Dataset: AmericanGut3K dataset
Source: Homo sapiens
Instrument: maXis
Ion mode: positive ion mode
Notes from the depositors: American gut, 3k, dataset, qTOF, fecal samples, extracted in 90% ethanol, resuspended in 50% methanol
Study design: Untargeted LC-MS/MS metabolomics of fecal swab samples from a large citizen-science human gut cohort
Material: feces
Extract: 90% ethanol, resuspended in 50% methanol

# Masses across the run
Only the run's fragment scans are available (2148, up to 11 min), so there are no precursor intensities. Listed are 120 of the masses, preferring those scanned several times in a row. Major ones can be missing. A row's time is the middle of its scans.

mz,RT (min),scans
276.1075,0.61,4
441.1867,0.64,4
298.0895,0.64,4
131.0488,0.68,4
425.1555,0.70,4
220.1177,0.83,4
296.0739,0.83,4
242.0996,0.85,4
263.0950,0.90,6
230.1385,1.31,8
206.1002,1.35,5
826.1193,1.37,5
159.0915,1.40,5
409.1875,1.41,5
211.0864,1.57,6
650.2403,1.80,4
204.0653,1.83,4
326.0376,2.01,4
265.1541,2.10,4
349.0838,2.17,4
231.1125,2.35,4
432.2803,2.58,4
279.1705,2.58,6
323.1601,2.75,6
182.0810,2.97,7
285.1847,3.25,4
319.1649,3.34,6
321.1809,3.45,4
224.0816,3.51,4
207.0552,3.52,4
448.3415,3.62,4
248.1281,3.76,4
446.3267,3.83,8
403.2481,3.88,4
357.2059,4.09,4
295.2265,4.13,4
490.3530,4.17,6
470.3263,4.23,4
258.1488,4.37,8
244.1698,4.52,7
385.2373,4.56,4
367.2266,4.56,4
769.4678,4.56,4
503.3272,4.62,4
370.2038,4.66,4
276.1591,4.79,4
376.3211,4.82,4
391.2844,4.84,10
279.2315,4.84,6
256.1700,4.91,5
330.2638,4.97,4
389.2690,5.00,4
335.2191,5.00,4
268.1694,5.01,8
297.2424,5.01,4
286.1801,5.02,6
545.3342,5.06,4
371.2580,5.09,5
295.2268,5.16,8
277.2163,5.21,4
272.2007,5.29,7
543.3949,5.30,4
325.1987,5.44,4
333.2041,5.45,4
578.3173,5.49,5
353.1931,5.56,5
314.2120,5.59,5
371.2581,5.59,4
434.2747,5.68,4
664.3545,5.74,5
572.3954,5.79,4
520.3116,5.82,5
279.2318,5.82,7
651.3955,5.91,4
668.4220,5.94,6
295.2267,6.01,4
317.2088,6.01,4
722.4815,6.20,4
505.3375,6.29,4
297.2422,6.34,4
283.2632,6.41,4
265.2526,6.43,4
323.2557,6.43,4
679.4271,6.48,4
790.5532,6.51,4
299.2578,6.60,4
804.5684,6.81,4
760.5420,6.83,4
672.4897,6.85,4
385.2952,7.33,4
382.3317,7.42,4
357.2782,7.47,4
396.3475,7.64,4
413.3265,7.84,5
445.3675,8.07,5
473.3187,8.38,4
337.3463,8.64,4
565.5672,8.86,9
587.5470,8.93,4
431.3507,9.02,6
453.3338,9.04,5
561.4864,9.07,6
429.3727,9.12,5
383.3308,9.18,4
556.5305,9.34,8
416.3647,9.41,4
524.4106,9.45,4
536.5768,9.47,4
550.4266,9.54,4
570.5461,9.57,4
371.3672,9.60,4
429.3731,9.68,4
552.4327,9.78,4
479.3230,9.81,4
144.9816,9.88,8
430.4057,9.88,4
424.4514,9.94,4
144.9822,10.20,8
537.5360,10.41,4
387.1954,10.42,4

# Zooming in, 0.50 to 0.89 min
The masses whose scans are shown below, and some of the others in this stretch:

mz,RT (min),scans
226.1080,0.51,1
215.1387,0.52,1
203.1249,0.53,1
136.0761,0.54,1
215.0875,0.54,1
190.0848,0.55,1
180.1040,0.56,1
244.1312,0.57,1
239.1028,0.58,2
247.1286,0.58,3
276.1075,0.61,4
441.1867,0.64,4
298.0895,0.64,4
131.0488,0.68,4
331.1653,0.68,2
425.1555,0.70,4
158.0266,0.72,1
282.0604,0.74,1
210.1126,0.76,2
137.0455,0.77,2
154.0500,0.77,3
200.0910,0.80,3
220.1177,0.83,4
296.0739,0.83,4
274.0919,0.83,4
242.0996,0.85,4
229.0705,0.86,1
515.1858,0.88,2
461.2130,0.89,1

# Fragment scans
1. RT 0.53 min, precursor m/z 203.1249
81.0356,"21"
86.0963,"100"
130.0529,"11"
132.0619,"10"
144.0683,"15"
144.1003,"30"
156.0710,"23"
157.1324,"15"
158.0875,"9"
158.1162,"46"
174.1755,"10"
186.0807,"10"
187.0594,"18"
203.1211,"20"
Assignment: Small ions: 86.0963 C5H12N+. Commonly read as 86.0963 (leucine or isoleucine immonium), though other structures fit. No formula scored well. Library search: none.

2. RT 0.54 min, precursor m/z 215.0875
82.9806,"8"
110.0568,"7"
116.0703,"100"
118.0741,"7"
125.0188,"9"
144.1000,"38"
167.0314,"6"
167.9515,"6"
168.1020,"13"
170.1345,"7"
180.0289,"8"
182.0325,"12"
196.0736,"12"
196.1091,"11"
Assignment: No formula scored well. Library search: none.

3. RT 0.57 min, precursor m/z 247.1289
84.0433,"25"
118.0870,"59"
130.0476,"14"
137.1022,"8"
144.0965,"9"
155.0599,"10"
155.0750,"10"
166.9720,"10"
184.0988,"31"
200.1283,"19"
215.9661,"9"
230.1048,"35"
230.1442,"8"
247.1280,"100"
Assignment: Tentative composition C10H19N2O5+.

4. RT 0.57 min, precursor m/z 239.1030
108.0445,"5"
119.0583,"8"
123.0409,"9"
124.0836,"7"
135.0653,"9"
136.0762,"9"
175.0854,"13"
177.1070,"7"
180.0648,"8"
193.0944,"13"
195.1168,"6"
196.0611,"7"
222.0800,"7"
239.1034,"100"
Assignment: Tentative composition C11H15N2O4+.

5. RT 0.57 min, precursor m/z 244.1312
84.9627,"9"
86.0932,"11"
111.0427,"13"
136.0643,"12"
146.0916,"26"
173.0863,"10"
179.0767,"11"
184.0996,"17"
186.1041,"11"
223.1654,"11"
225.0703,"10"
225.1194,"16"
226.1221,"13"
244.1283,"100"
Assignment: No formula scored well. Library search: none.

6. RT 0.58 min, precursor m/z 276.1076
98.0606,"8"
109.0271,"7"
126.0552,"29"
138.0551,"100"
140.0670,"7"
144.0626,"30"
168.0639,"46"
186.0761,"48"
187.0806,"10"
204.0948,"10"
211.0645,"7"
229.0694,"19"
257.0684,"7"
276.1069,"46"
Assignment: Tentative composition C11H18NO7+. This scan alone may not settle the call.
Peaks: 276.1069 precursor; 229.0694 C10H13O6+ (CH5NO lost); 186.0761 C8H12NO4+ (C3H6O3 lost); 138.0551 C7H8NO2+ (C4H10O5 lost); 126.0552 C6H8NO2+ (C5H10O5 lost); 98.0606 C5H8NO+ (C6H10O6 lost)

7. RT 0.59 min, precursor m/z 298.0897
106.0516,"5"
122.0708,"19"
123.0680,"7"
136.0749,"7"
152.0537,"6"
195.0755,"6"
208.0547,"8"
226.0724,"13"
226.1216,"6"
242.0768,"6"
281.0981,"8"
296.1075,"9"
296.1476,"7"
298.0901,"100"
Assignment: Tentative composition C11H17NNaO7+. This ion alone may not settle the call.

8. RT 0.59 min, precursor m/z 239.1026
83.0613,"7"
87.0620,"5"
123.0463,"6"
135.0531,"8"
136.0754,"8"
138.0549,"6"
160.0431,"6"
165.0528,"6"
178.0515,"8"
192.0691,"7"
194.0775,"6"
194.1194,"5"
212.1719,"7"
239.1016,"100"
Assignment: Tentative composition C11H15N2O4+.

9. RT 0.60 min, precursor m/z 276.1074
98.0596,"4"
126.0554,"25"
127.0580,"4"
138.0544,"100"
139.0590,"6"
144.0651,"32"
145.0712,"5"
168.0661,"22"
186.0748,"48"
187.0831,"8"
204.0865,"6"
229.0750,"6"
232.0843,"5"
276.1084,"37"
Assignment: [M+H-H2O]+ of C11H19NO8, probably N-Acetylmuramic Acid, CC(=O)NC1C(O)OC(CO)C(O)C1OC(C)C(=O)O.
Structure candidates, most likely first: N-Acetylmuramic Acid, CC(=O)NC1C(O)OC(CO)C(O)C1OC(C)C(=O)O as [M+H-H2O]+ (74%); CC(O)=NC1C2OCC(O2)C(O)C1OC(C)C(=O)O as [M+H]+ (13%); something else (13%)
Peaks: 276.1084 precursor; 204.0865 C8H14NO5+ HexNAc oxonium; 186.0748 C8H12NO4+ (C3H6O3 lost); 168.0661 C8H10NO3+ (C3H8O4 lost); 144.0651 C6H10NO3+ (C5H8O4 lost); 138.0544 C7H8NO2+ (C4H10O5 lost); 126.0554 C6H8NO2+ (C5H10O5 lost); 98.0596 C5H8NO+ (C6H10O6 lost)

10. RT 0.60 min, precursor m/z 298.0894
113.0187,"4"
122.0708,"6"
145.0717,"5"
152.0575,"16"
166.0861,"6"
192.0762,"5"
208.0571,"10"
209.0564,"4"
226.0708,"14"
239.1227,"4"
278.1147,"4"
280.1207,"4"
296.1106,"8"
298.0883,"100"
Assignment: Tentative composition C11H17NNaO7+. This ion alone may not settle the call.

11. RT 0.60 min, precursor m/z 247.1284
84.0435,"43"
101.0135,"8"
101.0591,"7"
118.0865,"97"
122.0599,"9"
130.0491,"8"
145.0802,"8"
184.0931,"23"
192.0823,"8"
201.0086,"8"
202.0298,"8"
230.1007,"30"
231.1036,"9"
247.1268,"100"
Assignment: Neutral losses: NH3 to 230.1007, C5H7NO3 to 118.0865. Small ions: 130.0491 C5H8NO3+, 118.0865 C5H12NO2+. No formula scored well. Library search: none.

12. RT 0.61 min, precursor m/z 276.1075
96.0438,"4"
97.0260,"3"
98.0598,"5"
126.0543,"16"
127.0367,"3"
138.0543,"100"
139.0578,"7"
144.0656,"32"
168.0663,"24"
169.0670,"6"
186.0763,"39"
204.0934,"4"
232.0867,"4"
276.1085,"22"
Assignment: [M+H-H2O]+ of C11H19NO8, probably N-Acetylmuramic Acid, CC(=O)NC1C(O)OC(CO)C(O)C1OC(C)C(=O)O.
Structure candidates, most likely first: N-Acetylmuramic Acid, CC(=O)NC1C(O)OC(CO)C(O)C1OC(C)C(=O)O as [M+H-H2O]+ (74%); CC(O)=NC1C2OCC(O2)C(O)C1OC(C)C(=O)O as [M+H]+ (13%); something else (13%)
Peaks: 276.1085 precursor; 186.0763 C8H12NO4+ (C3H6O3 lost); 144.0656 C6H10NO3+ (C5H8O4 lost); 138.0543 C7H8NO2+ (C4H10O5 lost); 126.0543 C6H8NO2+ (C5H10O5 lost); 98.0598 C5H8NO+ (C6H10O6 lost)

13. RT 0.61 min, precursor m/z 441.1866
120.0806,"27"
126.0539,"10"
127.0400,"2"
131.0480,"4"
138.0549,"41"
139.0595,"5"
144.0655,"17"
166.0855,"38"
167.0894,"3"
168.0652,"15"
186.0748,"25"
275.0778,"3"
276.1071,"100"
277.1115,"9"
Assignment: Likely formula C20H28N2O9 ([M+H]+, ion C20H29N2O9+).
Peaks: 276.1071 C11H18NO7+ (C9H11NO2 lost); 186.0748 C8H12NO4+; 168.0652 C8H10NO3+; 166.0855 C9H12NO2+; 144.0655 C6H10NO3+; 138.0549 C7H8NO2+; 131.0480 C9H7O+; 126.0539 C6H8NO2+; 120.0806 C8H10N+

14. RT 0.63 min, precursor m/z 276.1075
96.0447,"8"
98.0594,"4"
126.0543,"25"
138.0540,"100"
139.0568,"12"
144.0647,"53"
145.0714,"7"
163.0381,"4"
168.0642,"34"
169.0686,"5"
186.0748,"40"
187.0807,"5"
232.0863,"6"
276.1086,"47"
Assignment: [M+H-H2O]+ of C11H19NO8, probably N-Acetylmuramic Acid, CC(=O)NC1C(O)OC(CO)C(O)C1OC(C)C(=O)O. Class: Organooxygen compounds.
Structure candidates, most likely first: N-Acetylmuramic Acid, CC(=O)NC1C(O)OC(CO)C(O)C1OC(C)C(=O)O as [M+H-H2O]+ (74%); CC(O)=NC1C2OCC(O2)C(O)C1OC(C)C(=O)O as [M+H]+ (13%); something else (13%)
Peaks: 276.1086 precursor; 186.0748 C8H12NO4+ (C3H6O3 lost); 168.0642 C8H10NO3+ (C3H8O4 lost); 144.0647 C6H10NO3+ (C5H8O4 lost); 138.0540 C7H8NO2+ (C4H10O5 lost); 126.0543 C6H8NO2+ (C5H10O5 lost); 98.0594 C5H8NO+ (C6H10O6 lost); 96.0447 C5H6NO+ (C6H12O6 lost)

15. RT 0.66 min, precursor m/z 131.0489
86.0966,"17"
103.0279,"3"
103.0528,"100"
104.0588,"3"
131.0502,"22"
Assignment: Neutral losses: CO to 103.0528. No formula scored well. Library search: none.

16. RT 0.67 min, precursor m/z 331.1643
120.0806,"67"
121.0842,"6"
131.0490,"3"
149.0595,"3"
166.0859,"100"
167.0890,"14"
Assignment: Composition C18H23N2O4+; not identified further. Class: Carboxylic acids and derivatives.
Peaks: 166.0859 C9H12NO2+ (C9H11NO2 lost); 120.0806 C8H10N+

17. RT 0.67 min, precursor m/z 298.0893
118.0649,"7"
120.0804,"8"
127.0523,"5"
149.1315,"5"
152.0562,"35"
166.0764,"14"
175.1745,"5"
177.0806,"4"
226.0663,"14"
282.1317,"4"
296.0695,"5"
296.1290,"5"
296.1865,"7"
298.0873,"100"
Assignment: Composition C11H17NNaO7+; not identified further. This ion alone may not settle the call.

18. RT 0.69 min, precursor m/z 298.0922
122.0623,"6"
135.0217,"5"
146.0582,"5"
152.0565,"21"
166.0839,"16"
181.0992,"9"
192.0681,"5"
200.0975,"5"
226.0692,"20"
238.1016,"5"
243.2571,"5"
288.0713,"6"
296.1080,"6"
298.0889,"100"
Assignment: No formula scored well. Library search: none.

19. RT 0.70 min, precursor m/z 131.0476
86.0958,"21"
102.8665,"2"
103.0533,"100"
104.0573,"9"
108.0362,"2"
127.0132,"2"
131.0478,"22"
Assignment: Neutral losses: CO to 103.0533. Small ions: 103.0533 C8H7+. No formula scored well. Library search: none.

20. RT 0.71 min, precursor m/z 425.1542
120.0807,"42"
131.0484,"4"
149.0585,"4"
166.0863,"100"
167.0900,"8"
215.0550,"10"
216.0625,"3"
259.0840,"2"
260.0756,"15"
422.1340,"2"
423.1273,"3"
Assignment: Small ions: 166.0863 C9H12NO2+, 120.0807 C8H10N+. Commonly read as 120.0807 (phenylalanine immonium), though other structures fit. No formula scored well. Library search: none.

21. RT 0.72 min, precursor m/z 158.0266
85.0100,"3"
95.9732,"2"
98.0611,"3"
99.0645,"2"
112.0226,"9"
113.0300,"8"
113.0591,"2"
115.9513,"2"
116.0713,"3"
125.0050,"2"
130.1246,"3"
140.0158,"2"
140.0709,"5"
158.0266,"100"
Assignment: Tentative composition C6H8NO2S+. This scan alone may not settle the call.

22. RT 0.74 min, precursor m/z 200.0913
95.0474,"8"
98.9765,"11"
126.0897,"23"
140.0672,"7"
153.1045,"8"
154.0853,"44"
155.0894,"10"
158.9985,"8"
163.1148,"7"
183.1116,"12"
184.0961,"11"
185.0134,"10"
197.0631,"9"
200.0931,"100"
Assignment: Neutral losses: CH2O2 to 154.0853, C2H2O3 to 126.0897. No formula scored well. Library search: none.

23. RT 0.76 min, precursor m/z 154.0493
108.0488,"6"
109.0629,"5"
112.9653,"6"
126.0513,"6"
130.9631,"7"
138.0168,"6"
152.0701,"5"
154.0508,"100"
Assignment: Composition C7H8NO3+; not identified further. This scan alone may not settle the call.

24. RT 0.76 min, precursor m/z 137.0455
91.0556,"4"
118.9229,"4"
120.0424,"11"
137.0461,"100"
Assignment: Likely formula C5H4N4O ([M+H]+, ion C5H5N4O+).
Peaks: 137.0461 precursor; 120.0424 C5H4N4+•

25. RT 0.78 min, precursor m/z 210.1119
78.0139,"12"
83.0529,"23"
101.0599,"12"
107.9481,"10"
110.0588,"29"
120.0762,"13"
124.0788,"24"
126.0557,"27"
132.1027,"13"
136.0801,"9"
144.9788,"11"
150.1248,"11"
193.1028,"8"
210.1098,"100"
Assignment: Small ions: 101.0599 C5H9O2+. No formula scored well. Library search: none.

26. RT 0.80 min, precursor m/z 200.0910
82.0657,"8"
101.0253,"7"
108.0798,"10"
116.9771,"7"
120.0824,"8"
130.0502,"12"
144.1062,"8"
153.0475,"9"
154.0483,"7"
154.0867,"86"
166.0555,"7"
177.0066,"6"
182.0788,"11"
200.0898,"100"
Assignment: Small ions: 130.0502 C5H8NO3+. No formula scored well. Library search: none.

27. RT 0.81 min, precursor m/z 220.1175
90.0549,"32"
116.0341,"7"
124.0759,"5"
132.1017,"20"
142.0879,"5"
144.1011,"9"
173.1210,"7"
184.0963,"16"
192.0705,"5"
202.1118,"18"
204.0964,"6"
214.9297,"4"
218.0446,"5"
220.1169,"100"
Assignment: Tentatively pantothenic acid, CC(C)(CO)C(O)C(=O)NCCC(=O)O (C9H17NO5, [M+H]+).
Structure candidates for C9H17NO5 [M+H]+, most likely first: pantothenic acid, CC(C)(CO)C(O)C(=O)NCCC(=O)O (56%); 3-[(2,4-dihydroxy-4-methylpentanoyl)amino]propanoic acid, CC(C)(O)CC(O)C(=O)NCCC(=O)O (3%); something else (41%)
Peaks: 220.1169 precursor; 184.0963 C9H14NO3+ (2 H2O lost); 144.1011 C7H14NO2+ (C2H4O3 lost); 132.1017 C6H14NO2+ (C3H4O3 lost); 124.0759 C7H10NO+; 116.0341 C4H6NO3+ (C5H12O2 lost); 90.0549 C3H8NO2+ (C6H10O3 lost)

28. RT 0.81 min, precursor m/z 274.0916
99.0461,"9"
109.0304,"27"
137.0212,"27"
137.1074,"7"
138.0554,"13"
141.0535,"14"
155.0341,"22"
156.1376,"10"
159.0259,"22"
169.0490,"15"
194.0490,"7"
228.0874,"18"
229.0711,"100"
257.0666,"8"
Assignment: Small ions: 155.0341 C7H7O4+. Ranked ion formulas (unconfirmed): C11H16NO7+ 0.11. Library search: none.

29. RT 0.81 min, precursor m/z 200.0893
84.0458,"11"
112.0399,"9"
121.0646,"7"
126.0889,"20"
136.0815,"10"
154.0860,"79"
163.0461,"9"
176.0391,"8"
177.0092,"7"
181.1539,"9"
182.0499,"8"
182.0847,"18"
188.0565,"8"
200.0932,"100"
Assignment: Neutral losses: C2H2O3 to 126.0889. No formula scored well. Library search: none.

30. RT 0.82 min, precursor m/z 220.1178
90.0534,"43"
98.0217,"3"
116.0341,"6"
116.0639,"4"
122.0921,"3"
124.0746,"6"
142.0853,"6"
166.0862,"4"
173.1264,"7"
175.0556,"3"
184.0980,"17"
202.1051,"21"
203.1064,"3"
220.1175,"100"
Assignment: Composition C9H18NO5+; not identified further. This scan alone may not settle the call.

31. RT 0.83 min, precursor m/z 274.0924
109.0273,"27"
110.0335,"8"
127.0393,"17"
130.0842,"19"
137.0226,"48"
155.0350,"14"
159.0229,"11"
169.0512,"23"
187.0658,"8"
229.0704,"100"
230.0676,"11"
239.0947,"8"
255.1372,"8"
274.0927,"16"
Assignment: Neutral losses: CH3NO to 229.0704. Ranked ion formulas (unconfirmed): C11H16NO7+ 0.59. Top candidate: [M+H]+ of C11H15NO7. Assuming C11H16NO7+: peaks explained: 229.0704 C10H13O6+, 137.0226 C7H5O3+, 127.0393 C6H7O3+, 109.0273 C6H5O2+. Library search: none.

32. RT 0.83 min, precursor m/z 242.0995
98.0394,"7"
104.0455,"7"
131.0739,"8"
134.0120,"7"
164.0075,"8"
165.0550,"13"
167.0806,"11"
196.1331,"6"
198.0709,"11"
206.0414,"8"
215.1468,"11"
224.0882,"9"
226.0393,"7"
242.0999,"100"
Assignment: Elutes with scan 27, and the two masses fit one molecule, C9H17NO5, as [M+H]+ there and [M+Na]+ here. That would make the ion C9H17NNaO5+.

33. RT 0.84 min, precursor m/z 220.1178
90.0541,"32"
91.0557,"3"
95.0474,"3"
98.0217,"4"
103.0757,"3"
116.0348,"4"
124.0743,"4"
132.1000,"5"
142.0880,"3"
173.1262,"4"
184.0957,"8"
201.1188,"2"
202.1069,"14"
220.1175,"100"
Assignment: Tentatively pantothenic acid, CC(C)(CO)C(O)C(=O)NCCC(=O)O (C9H17NO5, [M+H]+). This scan alone may not settle the call.
Structure candidates for C9H17NO5 [M+H]+, most likely first: pantothenic acid, CC(C)(CO)C(O)C(=O)NCCC(=O)O (52%); something else (48%)
Peaks: 220.1175 precursor; 202.1069 C9H16NO4+ (H2O lost); 184.0957 C9H14NO3+ (2 H2O lost); 116.0348 C4H6NO3+ (C5H12O2 lost); 103.0757 C5H11O2+ (C4H7NO3 lost); 90.0541 C3H8NO2+ (C6H10O3 lost)

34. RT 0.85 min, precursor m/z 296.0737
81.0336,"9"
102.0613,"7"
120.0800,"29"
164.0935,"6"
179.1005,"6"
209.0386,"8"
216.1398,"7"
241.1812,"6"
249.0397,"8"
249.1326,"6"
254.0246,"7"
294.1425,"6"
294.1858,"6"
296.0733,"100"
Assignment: Small ions: 120.0800 C8H10N+, 81.0336 C5H5O+. Commonly read as 120.0800 (phenylalanine immonium), though other structures fit. No formula scored well. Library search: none.

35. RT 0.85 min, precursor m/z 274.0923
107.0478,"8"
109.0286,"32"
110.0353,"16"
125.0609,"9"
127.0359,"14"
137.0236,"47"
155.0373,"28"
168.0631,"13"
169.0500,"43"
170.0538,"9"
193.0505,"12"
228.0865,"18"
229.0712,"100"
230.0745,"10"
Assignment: Neutral losses: CH3NO to 229.0712, CH2O2 to 228.0865. Small ions: 109.0286 C6H5O2+. No formula scored well. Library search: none.

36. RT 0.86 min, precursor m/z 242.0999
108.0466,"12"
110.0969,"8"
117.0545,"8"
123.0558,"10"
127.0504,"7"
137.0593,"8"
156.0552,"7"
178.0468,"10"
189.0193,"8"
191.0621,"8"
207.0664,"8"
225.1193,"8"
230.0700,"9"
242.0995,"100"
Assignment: Elutes with scan 27, and together they fit one molecule, C9H17NO5, as [M+H]+ there and [M+Na]+ here. The ion is then C9H17NNaO5+.

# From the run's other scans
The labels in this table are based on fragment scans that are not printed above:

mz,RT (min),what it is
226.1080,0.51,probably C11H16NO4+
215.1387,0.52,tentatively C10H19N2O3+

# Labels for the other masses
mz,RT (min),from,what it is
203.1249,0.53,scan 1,unknown
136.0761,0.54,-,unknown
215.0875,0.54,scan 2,unknown
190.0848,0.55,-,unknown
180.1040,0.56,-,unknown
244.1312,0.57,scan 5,unknown
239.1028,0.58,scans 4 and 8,tentatively C11H15N2O4+
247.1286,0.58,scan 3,tentatively C10H19N2O5+
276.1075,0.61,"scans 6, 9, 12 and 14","likely N-Acetylmuramic Acid, C11H19NO8 [M+H-H2O]+"
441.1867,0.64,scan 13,probably C20H28N2O9 [M+H]+
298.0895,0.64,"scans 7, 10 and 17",tentatively C11H17NNaO7+
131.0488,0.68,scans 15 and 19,unknown
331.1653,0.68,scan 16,C18H23N2O4+
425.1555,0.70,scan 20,unknown
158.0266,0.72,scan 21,tentatively C6H8NO2S+
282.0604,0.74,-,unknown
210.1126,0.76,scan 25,unknown
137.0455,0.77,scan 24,probably C5H4N4O [M+H]+
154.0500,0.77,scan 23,probably C7H8NO3+
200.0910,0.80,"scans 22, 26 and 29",unknown
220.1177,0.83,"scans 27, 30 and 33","tentatively pantothenic acid, C9H17NO5 [M+H]+"
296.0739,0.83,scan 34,unknown
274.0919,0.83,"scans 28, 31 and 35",unknown
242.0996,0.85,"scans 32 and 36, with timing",probably [M+Na]+ of the molecule that gives 220.1177 (tentatively pantothenic acid)
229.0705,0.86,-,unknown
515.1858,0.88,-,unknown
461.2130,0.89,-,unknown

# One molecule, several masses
- At 0.83 min, 2 masses probably come from one molecule, tentatively pantothenic acid (C9H17NO5): 220.1177 [M+H]+ and 242.0996 [M+Na]+.